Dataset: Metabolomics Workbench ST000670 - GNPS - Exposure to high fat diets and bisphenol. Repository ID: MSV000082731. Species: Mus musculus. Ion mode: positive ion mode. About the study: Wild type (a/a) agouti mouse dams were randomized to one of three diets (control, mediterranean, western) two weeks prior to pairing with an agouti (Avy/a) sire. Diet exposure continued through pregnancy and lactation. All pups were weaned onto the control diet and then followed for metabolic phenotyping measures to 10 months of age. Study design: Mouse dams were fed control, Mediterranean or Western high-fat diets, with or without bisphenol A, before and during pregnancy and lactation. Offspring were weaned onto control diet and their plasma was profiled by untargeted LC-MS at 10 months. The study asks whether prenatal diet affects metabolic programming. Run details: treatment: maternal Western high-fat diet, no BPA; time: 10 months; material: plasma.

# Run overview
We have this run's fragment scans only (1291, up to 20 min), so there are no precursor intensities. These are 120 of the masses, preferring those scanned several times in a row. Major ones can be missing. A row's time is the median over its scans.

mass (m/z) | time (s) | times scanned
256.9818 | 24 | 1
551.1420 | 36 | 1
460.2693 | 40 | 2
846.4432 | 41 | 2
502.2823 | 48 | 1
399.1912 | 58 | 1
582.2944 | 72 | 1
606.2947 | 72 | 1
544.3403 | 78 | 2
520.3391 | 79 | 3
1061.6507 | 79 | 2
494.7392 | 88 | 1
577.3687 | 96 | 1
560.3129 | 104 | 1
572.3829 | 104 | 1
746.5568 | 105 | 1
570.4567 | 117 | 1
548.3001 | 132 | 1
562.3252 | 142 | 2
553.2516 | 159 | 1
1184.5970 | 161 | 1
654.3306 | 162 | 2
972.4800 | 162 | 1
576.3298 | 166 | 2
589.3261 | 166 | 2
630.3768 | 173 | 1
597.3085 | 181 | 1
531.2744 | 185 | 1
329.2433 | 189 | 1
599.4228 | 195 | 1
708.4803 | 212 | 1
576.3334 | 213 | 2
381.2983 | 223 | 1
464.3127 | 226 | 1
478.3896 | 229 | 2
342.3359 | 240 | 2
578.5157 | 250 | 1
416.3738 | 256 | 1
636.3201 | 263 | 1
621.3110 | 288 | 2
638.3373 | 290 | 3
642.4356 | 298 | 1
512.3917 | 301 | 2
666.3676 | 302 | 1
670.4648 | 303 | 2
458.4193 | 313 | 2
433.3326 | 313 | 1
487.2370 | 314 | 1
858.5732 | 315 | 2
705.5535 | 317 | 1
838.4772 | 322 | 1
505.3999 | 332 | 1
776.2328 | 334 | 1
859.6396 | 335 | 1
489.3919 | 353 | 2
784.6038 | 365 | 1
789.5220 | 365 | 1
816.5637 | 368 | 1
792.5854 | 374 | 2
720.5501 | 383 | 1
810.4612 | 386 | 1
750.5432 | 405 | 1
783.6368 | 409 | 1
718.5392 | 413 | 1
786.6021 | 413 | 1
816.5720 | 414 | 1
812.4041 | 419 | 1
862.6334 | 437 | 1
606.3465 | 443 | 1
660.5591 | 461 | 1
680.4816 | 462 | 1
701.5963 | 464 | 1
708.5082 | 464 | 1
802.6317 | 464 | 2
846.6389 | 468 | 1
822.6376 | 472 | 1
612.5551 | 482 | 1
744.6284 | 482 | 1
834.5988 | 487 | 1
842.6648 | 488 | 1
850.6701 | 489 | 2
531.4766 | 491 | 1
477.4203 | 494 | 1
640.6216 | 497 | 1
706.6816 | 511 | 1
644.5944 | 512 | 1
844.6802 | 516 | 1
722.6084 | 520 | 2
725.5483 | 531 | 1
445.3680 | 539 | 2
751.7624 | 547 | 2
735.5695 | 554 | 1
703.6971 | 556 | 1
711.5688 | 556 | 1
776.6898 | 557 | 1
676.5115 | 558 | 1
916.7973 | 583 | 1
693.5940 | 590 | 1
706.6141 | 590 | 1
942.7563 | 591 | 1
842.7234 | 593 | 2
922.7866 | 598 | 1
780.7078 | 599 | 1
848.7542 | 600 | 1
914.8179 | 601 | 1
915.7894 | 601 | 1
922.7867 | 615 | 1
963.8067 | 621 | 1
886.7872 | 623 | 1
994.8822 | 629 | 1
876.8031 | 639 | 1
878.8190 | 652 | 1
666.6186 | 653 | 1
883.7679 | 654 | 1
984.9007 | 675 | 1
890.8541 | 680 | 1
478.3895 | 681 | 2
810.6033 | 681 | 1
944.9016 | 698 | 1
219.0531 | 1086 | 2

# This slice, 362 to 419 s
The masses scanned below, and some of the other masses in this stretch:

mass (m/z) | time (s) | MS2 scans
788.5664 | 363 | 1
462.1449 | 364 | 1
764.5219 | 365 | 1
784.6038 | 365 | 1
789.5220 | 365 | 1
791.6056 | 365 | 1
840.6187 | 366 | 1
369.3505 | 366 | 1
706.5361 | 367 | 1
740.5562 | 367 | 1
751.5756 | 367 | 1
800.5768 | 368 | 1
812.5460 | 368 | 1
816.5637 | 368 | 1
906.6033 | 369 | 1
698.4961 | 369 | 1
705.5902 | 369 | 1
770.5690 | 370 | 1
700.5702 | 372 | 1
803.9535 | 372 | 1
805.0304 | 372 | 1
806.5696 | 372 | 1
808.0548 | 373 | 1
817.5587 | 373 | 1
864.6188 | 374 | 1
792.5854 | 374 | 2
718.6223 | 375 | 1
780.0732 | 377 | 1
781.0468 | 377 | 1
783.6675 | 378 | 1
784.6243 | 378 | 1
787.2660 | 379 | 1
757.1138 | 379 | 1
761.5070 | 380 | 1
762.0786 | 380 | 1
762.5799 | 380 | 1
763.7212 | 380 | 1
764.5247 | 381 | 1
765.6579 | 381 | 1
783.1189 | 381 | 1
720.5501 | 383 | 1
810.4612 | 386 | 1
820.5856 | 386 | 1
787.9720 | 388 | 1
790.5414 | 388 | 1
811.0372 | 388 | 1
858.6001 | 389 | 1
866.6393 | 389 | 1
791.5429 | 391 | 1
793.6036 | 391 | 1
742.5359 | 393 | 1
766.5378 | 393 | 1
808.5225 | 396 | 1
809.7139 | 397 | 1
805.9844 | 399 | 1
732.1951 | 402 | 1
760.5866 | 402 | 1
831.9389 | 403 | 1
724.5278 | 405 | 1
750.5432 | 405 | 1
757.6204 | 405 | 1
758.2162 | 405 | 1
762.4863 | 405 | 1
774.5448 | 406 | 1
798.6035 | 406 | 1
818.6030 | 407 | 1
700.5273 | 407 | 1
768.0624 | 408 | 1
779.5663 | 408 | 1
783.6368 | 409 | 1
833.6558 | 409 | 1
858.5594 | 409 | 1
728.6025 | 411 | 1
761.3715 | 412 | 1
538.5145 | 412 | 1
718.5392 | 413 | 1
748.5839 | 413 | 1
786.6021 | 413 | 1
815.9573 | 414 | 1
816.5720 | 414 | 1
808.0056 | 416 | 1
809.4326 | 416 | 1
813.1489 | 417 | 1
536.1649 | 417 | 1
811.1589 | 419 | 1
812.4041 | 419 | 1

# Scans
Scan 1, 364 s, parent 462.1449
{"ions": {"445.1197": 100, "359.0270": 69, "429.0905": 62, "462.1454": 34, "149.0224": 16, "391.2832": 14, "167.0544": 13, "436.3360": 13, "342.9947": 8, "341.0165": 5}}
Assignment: Reads as siloxane background ion. Estimated probability 0.95.

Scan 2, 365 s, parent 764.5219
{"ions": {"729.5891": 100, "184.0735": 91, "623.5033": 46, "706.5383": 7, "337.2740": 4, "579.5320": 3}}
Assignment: Ion formula probably C43H75NO8P+. Estimated probability 0.87. Likely class: Glycerophospholipids.
Assigned peaks: 184.0735 C5H15NO4P+; 623.5033 C41H67O4+

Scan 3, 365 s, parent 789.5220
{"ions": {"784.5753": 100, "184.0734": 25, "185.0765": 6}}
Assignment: Ion formula probably C45H75NO8P+. The selected precursor is its M+1 isotope peak.

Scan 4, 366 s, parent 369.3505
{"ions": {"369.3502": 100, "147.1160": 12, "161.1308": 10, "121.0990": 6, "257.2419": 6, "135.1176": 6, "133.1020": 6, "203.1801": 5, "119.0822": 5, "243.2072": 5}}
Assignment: Ion formula C27H45+; adduct and structure open. A better scan would help confirm this.

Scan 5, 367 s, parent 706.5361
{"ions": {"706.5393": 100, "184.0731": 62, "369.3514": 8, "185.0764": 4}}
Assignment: Level 3: PC 30:0 | C38H76NO8P | [M+H]+.
Assigned peaks: 184.0731 C5H15NO4P+; 369.3514 C27H45+; 706.5393 precursor

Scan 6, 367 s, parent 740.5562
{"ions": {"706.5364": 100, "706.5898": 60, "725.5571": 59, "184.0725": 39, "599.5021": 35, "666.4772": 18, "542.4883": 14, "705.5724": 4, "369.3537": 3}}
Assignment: Ion formula probably C42H79NO7P+. A better scan would help confirm this.

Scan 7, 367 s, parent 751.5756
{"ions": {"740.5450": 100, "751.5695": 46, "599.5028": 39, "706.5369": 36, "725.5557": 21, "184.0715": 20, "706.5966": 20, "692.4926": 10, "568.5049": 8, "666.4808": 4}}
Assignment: Ion formula C41H81N2NaO6P+; adduct and structure open. A better scan would help confirm this.

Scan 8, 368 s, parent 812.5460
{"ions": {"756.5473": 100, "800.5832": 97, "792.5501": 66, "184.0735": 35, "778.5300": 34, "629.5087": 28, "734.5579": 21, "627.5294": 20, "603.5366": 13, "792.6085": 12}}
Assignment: Ion formula probably C44H79NO10P+.

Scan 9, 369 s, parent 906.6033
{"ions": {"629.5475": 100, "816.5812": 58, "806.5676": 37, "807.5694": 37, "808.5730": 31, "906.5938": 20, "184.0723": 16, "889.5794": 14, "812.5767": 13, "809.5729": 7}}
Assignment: Level 4: C47H89NO13P+.
Assigned peaks: 184.0723 C5H15NO4P+; 629.5475 C41H73O4+; 806.5676 C46H81NO8P+; 808.5730 C42H83NO11P+ (C5H6O2 lost); 889.5794 C47H86O13P+ (NH3 lost)

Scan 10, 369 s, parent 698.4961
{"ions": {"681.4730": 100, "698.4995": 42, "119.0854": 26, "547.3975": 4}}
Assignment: Ion formula probably C42H68NO7+. Estimated probability 0.58.
Assigned peaks: 119.0854 C9H11+; 547.3975 C33H55O6+; 681.4730 C42H65O7+ (NH3 lost); 698.4995 precursor
Ranked candidates for C42H64O7 [M+NH4]+: CCCCCCCCCCCCCCCCCC(=O)OCC(O)C1OC(c2ccc(C)c(C)c2)OC2COC(c3ccc(C)c(C)c3)OC21 (0.14); other (0.86)

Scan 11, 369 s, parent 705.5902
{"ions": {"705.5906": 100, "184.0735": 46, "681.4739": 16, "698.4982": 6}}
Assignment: Fragments are those of a sphingomyelin. Mass fits SM 34:0;O2, C39H81N2O6P, as [M+H]+.
Assigned peaks: 184.0735 C5H15NO4P+; 705.5906 precursor

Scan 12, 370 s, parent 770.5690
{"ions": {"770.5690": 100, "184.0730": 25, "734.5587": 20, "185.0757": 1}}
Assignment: Ion formula probably C43H81NO8P+.
Assigned peaks: 184.0730 C5H15NO4P+; 770.5690 precursor

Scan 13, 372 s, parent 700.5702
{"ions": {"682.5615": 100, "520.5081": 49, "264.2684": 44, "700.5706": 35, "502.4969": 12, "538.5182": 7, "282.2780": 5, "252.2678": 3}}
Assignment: [M+H]+ of HexCer 18:1;O2/16:0, C40H77NO8 (rule-based lipid annotation).
Assigned peaks: 264.2684 C18H34N+; 282.2780 C18H36NO+; 502.4969 C34H64NO+; 520.5081 C34H66NO2+; 538.5182 C34H68NO3+; 682.5615 C40H76NO7+ (H2O lost); 700.5706 precursor

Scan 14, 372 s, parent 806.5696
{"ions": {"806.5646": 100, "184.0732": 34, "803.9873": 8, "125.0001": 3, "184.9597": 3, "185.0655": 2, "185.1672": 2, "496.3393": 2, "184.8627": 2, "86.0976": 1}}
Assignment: Level 3: PC 38:6 | C46H80NO8P | [M+H]+.
Assigned peaks: 125.0001 C2H6O4P+; 184.0732 C5H15NO4P+; 496.3393 C24H51NO7P+; 806.5646 precursor

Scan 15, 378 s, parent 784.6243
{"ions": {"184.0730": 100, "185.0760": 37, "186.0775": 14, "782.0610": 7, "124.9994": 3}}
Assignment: Ion formula C45H87NO7P+; adduct and structure open. Estimated probability 0.97. Likely class: Glycerophospholipids.
Assigned peaks: 184.0730 C5H15NO4P+

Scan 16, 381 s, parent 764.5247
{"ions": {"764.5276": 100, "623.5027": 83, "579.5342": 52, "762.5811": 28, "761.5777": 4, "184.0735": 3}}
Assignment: Level 3: PE 38:6 | C43H74NO8P | [M+H]+.
Assigned peaks: 579.5342 C37H71O4+; 623.5027 C41H67O4+; 764.5276 precursor

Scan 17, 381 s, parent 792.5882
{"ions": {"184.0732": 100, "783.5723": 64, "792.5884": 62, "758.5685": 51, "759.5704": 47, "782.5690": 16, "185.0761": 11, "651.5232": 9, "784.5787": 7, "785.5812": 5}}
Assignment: ether phosphatidylcholine; PC O-38:6; C46H82NO7P; [M+H]+.
Assigned peaks: 184.0732 C5H15NO4P+; 792.5884 precursor

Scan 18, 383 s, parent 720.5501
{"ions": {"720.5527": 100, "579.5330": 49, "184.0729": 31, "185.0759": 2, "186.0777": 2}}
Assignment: Ion formula C39H79NO8P+; adduct and structure open. Estimated probability 0.99.
Assigned peaks: 184.0729 C5H15NO4P+; 579.5330 C37H71O4+; 720.5527 precursor

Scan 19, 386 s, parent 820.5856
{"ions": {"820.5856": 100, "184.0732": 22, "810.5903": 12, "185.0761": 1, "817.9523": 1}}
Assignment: Ion formula probably C47H83NO8P+. Estimated probability 0.88. Likely class: Glycerophospholipids.
Assigned peaks: 184.0732 C5H15NO4P+; 820.5856 precursor

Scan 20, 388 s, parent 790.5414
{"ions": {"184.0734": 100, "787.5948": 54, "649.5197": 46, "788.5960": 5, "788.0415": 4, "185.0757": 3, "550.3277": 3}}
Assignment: Ion formula C45H77NO8P+; adduct and structure open. Estimated probability 0.98. Likely class: Glycerophospholipids.
Assigned peaks: 184.0734 C5H15NO4P+; 649.5197 C43H69O4+

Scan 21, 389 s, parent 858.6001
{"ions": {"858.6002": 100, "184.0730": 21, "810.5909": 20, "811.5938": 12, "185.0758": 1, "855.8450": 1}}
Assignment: [M+H]+ of PC 42:8, C50H84NO8P (rule-based lipid annotation).
Assigned peaks: 184.0730 C5H15NO4P+; 858.6002 precursor

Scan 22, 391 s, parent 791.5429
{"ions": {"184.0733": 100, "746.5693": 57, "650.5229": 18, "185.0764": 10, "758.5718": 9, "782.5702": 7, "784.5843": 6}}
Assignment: Ion formula probably C45H77NO8P+. The selected precursor is its M+1 isotope peak. Estimated probability 0.64.

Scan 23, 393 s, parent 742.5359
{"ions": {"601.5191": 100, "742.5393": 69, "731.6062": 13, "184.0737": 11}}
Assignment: Ion formula probably C41H77NO8P+. Estimated probability 0.82.
Assigned peaks: 184.0737 C5H15NO4P+; 601.5191 C39H69O4+; 742.5393 precursor

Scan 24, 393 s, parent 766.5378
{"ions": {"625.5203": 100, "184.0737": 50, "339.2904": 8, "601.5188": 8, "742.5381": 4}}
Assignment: Ion formula C43H77NO8P+; adduct and structure open. Estimated probability 1.00.
Assigned peaks: 184.0737 C5H15NO4P+; 339.2904 C21H39O3+; 601.5188 C39H69O4+; 625.5203 C41H69O4+

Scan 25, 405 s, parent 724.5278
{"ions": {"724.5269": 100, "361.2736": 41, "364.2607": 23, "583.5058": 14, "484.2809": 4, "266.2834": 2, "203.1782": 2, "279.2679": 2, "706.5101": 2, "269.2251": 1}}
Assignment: Ion formula C41H75NO7P+; adduct and structure open. Estimated probability 1.00. Likely class: Glycerophospholipids.
Assigned peaks: 266.2834 C18H36N+; 279.2679 C19H35O+; 361.2736 C23H37O3+; 364.2607 C18H39NO4P+; 484.2809 C25H43NO6P+; 583.5058 C39H67O3+; 724.5269 precursor

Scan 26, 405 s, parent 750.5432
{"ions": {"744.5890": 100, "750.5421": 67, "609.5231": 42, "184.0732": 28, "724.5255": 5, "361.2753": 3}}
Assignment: Ion formula C43H77NO7P+; adduct and structure open.

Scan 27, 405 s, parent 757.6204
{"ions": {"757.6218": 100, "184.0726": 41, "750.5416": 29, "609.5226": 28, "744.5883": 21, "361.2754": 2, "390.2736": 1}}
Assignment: Fragments are those of a sphingomyelin. Mass fits SM 38:2;O2, C43H85N2O6P, as [M+H]+. Sum composition; the individual chains are not resolved.
Assigned peaks: 184.0726 C5H15NO4P+; 757.6218 precursor

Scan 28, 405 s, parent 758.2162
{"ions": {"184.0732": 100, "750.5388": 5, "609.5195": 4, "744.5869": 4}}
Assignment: Tentative formulas, best first: C32H40NO20+, score 0.29.

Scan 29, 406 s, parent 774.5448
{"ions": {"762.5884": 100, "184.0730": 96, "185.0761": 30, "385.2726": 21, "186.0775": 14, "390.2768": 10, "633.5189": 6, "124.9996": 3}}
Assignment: Ion formula C45H77NO7P+; adduct and structure open.

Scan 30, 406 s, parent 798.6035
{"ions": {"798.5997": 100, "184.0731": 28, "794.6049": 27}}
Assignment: Ion C45H85NO8P+, likely [M+H]+ of C45H84NO8P; structure open. Estimated probability 0.87.
Assigned peaks: 184.0731 C5H15NO4P+; 798.5997 precursor

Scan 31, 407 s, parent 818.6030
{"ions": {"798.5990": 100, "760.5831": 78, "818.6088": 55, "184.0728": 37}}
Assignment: Ion formula probably C48H85NO7P+. A better scan would help confirm this.

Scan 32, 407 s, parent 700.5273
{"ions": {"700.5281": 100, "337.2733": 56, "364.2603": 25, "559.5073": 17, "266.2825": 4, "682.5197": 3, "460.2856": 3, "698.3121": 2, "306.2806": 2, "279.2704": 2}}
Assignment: Tentatively the lipid PE O-34:3 (C39H74NO7P, [M+H]+). Estimated probability 0.58.
Assigned peaks: 337.2733 C21H37O3+; 364.2603 C18H39NO4P+; 559.5073 C37H67O3+; 682.5197 C39H73NO6P+ (H2O lost); 700.5281 precursor

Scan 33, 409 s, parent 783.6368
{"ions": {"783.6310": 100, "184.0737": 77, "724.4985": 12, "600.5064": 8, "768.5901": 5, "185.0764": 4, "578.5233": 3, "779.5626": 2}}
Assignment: Fragments are those of a sphingomyelin. Mass fits SM 40:3;O2, C45H87N2O6P, as [M+H]+.
Assigned peaks: 184.0737 C5H15NO4P+; 783.6310 precursor

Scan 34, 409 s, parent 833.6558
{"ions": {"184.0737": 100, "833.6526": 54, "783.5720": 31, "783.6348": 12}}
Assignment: Ion C49H90N2O6P+, likely [M+H]+ of C49H89N2O6P; structure open. Estimated probability 0.90.
Assigned peaks: 184.0737 C5H15NO4P+; 783.6348 C45H88N2O6P+ (C4H2 lost); 833.6526 precursor

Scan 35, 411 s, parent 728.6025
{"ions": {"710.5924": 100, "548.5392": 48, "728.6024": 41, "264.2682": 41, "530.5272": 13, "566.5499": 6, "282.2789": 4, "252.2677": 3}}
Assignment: [M+H]+ of HexCer 18:1;O2/18:0, C42H81NO8 (rule-based lipid annotation).
Assigned peaks: 264.2682 C18H34N+; 530.5272 C36H68NO+; 548.5392 C36H70NO2+; 566.5499 C36H72NO3+; 710.5924 C42H80NO7+ (H2O lost); 728.6024 precursor

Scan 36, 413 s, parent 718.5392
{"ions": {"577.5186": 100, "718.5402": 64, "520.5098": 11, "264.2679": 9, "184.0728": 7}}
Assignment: Ion formula C39H77NO8P+; adduct and structure open. Estimated probability 0.98. Likely class: Glycerophospholipids.
Assigned peaks: 184.0728 C5H15NO4P+; 264.2679 C18H34N+; 520.5098 C34H66NO2+; 577.5186 C37H69O4+; 718.5402 precursor

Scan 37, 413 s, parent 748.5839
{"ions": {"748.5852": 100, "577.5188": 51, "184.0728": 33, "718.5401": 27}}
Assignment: Lipid: PC 33:0 (C41H82NO8P, [M+H]+). Only the total of carbons and double bonds is known.
Assigned peaks: 184.0728 C5H15NO4P+; 577.5188 C37H69O4+; 718.5401 C39H77NO8P+ (C2H6 lost); 748.5852 precursor

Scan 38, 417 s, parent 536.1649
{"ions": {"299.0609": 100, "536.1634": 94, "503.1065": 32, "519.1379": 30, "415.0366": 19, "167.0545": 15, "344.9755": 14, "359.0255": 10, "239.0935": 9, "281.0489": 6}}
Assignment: Reads as siloxane background ion. Estimated probability 0.95.

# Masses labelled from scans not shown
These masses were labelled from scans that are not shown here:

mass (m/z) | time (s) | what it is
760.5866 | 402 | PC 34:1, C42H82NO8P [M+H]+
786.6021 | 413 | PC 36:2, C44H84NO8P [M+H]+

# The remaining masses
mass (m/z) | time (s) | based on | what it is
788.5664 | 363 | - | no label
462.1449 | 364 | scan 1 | probably a siloxane background ion
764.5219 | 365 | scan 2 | tentatively C43H75NO8P+
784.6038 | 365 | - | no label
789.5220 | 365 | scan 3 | perhaps an isotope peak of C45H75NO8P+
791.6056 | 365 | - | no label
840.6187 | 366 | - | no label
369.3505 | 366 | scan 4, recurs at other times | probably C27H45+ (perhaps background, or a peak's tail)
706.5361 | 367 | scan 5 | PC 30:0, C38H76NO8P [M+H]+
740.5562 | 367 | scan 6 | tentatively C42H79NO7P+
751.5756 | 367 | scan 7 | probably C41H81N2NaO6P+
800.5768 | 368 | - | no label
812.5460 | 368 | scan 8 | tentatively C44H79NO10P+
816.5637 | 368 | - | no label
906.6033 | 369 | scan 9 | C47H89NO13P+
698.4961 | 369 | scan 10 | tentatively C42H68NO7+
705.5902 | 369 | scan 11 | SM 34:0;O2, C39H81N2O6P [M+H]+
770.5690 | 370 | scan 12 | tentatively C43H81NO8P+
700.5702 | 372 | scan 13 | HexCer 18:1;O2/16:0, C40H77NO8 [M+H]+
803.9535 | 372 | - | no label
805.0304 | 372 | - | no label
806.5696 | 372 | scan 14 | PC 38:6, C46H80NO8P [M+H]+
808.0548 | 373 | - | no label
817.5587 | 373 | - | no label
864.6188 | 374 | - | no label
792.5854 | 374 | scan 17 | PC O-38:6, C46H82NO7P [M+H]+
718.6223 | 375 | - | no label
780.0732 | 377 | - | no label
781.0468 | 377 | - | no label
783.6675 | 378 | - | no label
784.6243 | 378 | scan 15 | C45H87NO7P+
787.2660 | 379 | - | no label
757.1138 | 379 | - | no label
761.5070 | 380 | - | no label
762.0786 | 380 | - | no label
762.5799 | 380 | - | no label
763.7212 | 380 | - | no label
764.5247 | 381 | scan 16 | PE 38:6, C43H74NO8P [M+H]+
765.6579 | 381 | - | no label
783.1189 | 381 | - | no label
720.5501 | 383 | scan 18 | C39H79NO8P+
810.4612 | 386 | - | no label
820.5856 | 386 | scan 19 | tentatively C47H83NO8P+
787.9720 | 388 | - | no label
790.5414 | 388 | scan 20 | C45H77NO8P+
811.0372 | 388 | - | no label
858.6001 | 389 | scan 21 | PC 42:8, C50H84NO8P [M+H]+
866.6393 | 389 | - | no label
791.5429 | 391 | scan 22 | perhaps an isotope peak of C45H77NO8P+
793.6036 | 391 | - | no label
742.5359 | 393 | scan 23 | tentatively C41H77NO8P+
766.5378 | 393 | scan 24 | C43H77NO8P+
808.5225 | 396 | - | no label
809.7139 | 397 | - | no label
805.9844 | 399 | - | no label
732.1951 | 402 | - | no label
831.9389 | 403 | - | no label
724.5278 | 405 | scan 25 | C41H75NO7P+
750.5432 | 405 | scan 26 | probably C43H77NO7P+
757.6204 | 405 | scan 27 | SM 38:2;O2, C43H85N2O6P [M+H]+
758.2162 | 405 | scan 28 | no label
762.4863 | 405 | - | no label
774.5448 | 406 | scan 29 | probably C45H77NO7P+
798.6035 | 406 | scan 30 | probably C45H84NO8P [M+H]+
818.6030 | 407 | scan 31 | tentatively C48H85NO7P+
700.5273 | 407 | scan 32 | tentatively PE O-34:3, C39H74NO7P [M+H]+
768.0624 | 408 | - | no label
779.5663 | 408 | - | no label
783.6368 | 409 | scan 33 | SM 40:3;O2, C45H87N2O6P [M+H]+
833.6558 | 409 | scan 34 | probably C49H89N2O6P [M+H]+
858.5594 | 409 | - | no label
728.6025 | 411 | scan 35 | HexCer 18:1;O2/18:0, C42H81NO8 [M+H]+
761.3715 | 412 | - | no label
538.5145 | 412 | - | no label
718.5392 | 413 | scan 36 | C39H77NO8P+
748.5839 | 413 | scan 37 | PC 33:0, C41H82NO8P [M+H]+
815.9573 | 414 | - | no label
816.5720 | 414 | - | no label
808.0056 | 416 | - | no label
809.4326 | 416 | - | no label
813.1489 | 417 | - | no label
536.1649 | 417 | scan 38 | probably a siloxane background ion
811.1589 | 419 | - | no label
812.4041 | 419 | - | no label